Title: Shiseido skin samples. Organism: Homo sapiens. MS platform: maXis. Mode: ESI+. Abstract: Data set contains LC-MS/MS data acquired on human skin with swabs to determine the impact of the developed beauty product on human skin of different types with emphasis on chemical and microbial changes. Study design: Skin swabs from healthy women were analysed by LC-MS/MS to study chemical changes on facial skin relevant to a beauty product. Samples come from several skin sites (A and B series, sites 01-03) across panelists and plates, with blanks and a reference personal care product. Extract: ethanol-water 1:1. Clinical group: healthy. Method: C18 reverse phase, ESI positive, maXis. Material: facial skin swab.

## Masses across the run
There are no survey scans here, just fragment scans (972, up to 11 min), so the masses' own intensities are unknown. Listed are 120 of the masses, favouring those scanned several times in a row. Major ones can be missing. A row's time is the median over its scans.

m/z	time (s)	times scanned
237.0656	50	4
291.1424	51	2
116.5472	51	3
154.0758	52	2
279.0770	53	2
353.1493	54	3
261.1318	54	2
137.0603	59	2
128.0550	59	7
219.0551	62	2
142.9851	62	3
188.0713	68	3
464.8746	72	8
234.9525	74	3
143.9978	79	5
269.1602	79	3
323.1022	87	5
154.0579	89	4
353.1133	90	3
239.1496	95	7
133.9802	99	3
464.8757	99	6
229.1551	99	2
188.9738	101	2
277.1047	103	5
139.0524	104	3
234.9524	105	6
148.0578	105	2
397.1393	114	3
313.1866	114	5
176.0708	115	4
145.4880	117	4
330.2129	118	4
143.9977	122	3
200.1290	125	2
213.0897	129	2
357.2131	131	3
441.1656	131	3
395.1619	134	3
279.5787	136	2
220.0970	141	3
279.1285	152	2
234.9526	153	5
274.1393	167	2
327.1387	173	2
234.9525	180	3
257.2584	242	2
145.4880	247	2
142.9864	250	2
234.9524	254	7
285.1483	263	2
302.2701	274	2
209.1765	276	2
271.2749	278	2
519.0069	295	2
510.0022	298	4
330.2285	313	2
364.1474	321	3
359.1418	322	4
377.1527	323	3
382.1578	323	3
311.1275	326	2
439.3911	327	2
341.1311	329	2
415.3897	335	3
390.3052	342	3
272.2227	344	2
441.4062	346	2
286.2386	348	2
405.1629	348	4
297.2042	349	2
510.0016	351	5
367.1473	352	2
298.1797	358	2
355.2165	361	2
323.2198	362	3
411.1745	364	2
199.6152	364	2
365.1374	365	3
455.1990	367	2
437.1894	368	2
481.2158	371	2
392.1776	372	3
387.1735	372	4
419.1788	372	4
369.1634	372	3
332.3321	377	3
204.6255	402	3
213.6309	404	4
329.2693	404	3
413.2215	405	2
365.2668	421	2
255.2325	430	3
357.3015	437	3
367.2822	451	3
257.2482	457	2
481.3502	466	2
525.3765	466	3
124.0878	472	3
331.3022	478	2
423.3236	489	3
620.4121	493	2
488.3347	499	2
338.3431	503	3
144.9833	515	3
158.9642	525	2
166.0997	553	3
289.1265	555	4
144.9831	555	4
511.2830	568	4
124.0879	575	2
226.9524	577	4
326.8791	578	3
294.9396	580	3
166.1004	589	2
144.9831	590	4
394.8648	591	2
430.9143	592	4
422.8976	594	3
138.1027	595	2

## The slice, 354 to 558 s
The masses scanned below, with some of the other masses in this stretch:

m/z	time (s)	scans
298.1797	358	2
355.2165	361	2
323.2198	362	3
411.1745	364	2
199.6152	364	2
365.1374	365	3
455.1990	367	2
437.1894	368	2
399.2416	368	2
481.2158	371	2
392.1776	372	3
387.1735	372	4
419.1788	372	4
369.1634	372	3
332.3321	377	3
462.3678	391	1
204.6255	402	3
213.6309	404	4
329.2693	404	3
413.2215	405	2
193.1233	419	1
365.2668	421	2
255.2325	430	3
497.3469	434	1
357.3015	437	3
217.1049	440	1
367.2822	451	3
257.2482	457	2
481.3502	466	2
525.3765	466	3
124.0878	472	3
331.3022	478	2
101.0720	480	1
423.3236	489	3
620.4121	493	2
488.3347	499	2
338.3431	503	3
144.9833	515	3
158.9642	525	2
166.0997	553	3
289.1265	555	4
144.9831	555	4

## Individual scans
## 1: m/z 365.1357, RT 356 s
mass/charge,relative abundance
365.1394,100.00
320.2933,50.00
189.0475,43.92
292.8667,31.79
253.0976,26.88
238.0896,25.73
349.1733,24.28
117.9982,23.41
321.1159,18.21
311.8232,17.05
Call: The ion is C20H22NaO5+. Another ion of the same compound would help confirm this. Some main peaks are unassigned, so the spectrum may be mixed.

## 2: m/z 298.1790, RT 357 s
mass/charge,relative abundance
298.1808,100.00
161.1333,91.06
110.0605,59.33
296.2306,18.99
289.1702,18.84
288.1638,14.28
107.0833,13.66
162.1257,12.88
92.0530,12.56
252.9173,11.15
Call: [M+H]+ of C19H23NO2; best candidate, uncertain: ibuprofen piconol, CC(C)Cc1ccc(C(C)C(=O)OCc2ccccn2)cc1. Confidence 0.61. Likely class: Prenol lipids. This scan alone may not settle the call.
Fragment ions: m/z 298.1808 C19H24NO2+ (precursor); m/z 161.1333 C12H17+; m/z 110.0605 C6H8NO+
Chance of each structure for C19H23NO2 [M+H]+: ibuprofen piconol, CC(C)Cc1ccc(C(C)C(=O)OCc2ccccn2)cc1, p=61%; none of these, p=39%

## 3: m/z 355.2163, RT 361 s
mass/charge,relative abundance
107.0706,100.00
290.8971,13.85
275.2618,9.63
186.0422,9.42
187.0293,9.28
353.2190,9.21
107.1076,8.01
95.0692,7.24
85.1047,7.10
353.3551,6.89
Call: Likely 2-(2-dodecoxyethoxy)ethyl hydrogen sulfate, CCCCCCCCCCCCOCCOCCOS(=O)(=O)O or a close isomer (C16H34O6S, [M+H]+). Confidence 0.70. Likely class: Organic sulfuric acids and derivatives. This scan alone may not settle the call.
Fragment ions: m/z 187.0293 C4H11O6S+; m/z 107.0706 C4H11O3+

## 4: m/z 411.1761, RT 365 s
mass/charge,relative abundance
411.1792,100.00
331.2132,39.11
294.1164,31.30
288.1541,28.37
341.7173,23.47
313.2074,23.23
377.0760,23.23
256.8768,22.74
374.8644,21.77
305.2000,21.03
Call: Formula: undetermined. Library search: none.

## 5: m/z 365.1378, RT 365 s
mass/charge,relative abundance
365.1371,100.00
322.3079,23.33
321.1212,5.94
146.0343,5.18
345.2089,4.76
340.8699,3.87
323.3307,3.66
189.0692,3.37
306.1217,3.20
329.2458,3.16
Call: The ion is C20H22NaO5+. Another ion of the same compound would help confirm this.

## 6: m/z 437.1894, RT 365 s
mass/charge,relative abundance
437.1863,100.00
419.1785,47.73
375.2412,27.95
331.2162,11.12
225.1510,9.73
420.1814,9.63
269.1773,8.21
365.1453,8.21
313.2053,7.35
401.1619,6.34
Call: Losses from the precursor: H2O to 419.1785. Formula: undetermined. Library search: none.

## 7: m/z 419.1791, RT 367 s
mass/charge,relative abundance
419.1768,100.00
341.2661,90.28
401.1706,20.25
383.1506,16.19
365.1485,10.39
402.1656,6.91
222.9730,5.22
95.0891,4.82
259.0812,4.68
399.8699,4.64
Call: Losses from the precursor: H2O to 401.1706, 3 H2O to 365.1485. Formula: undetermined. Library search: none.

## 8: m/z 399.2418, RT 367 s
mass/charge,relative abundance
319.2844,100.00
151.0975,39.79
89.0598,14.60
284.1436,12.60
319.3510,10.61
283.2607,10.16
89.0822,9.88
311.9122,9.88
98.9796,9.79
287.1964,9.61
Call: Best ion formula, uncertain: C18H39O7S+. Confidence 0.58.
Fragment ions: m/z 319.2844 C18H39O4+ (SO3 lost); m/z 151.0975 C6H15O4+; m/z 89.0598 C4H9O2+
Chance of each structure for C18H38O7S [M+H]+: 2-[2-(2-dodecoxyethoxy)ethoxy]ethyl hydrogen sulfate, CCCCCCCCCCCCOCCOCCOCCOS(=O)(=O)O, p=43%; none of these, p=57%

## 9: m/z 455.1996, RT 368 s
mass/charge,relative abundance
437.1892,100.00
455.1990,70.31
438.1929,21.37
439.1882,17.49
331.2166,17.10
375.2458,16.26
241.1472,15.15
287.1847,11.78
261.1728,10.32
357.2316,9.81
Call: Losses from the precursor: H2O to 437.1892, SO3 to 375.2458. Tentative formulas, best first: C25H31N2O4S+ 0.21. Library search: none.

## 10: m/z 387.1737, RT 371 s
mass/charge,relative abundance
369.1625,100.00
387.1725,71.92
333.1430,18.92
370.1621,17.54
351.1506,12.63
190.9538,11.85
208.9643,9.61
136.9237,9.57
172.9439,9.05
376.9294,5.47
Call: Losses from the precursor: H2O to 369.1625, 2 H2O to 351.1506, 3 H2O to 333.1430. Formula: undetermined. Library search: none.

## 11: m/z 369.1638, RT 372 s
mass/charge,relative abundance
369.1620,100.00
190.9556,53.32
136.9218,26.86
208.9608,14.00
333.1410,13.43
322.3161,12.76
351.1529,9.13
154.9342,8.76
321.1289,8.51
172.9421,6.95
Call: Losses from the precursor: H2O to 351.1529, 2 H2O to 333.1410. Formula: undetermined. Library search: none.

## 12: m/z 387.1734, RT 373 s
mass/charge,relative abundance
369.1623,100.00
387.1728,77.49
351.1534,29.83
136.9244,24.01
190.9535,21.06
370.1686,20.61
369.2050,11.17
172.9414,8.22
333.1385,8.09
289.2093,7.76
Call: Losses from the precursor: H2O to 369.1623, 2 H2O to 351.1534. Formula: undetermined. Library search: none.

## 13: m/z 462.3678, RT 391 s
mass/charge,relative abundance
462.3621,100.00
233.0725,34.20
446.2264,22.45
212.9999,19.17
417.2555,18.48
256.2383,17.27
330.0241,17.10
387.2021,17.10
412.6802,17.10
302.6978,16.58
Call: Best ion formula, uncertain: C25H49N3NaO3+. Another ion of the same compound would help confirm this. Some main peaks are unassigned, so the spectrum may be mixed.

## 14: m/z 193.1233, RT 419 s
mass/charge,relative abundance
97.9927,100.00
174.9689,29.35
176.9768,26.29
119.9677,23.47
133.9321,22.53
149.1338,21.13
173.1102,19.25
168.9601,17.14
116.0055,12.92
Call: Losses from the precursor: CO2 to 149.1338. Small ions: 149.1338 C11H17+. Formula: undetermined. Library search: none.

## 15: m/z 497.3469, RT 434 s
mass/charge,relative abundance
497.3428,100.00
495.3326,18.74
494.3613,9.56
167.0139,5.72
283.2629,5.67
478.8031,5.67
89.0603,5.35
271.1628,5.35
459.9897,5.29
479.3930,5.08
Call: Small ions: 89.0603 C4H9O2+. Commonly read as 89.0603 (polyethylene glycol unit), though other structures fit. Formula: undetermined. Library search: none.

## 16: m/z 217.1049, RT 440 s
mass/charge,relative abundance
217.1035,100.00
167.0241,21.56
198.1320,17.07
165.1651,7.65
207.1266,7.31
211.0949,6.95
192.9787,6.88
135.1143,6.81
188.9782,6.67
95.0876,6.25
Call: Formula: undetermined. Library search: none.

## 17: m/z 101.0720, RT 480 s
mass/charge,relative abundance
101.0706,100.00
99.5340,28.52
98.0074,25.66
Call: Best ion formula, uncertain: C4H9N2O+. This scan alone may not settle the call.

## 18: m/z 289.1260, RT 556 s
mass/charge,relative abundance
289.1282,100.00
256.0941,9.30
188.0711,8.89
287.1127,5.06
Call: [M+H]+ of C14H16N4O3; best candidate, uncertain: Piromidic acid, CCn1cc(C(=O)O)c(=O)c2cnc(N3CCCC3)nc21. This scan alone may not settle the call. Confidence 0.62.
Fragment ions: m/z 289.1282 C14H17N4O3+ (precursor); m/z 188.0711 C11H10NO2+
Chance of each structure for C14H16N4O3 [M+H]+: Piromidic acid, CCn1cc(C(=O)O)c(=O)c2cnc(N3CCCC3)nc21, p=62%; none of these, p=38%

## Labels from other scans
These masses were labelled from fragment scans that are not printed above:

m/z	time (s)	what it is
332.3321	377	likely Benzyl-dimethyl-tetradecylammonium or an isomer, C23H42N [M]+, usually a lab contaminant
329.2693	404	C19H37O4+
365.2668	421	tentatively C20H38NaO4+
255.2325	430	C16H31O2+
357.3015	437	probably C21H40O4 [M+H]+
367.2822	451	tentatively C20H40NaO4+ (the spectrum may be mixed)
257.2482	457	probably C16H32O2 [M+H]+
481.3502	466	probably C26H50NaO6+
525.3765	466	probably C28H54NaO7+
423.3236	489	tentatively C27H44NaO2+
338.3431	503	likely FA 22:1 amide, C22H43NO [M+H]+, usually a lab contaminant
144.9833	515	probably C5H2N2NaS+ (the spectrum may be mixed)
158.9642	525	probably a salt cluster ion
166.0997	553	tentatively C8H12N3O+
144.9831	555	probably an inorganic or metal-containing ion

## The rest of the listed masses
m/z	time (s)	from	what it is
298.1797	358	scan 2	tentatively ibuprofen piconol, C19H23NO2 [M+H]+
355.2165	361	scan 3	likely 2-(2-dodecoxyethoxy)ethyl hydrogen sulfate or an isomer, C16H34O6S [M+H]+, usually a lab contaminant
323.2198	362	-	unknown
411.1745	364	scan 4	unknown
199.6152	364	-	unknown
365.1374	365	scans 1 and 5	probably C20H22NaO5+ (the spectrum may be mixed)
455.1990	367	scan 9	unknown
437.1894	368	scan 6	unknown
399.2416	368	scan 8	tentatively C18H39O7S+
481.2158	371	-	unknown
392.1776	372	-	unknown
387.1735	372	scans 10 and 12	unknown
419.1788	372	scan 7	unknown
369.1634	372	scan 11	unknown
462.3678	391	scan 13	tentatively C25H49N3NaO3+ (the spectrum may be mixed)
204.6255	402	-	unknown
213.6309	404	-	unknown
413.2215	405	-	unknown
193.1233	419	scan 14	unknown
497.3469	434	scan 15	unknown
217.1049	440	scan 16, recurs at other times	unknown (perhaps background, or a peak's tail)
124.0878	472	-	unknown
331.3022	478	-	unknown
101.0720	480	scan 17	tentatively C4H9N2O+
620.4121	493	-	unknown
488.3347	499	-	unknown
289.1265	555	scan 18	tentatively Piromidic acid, C14H16N4O3 [M+H]+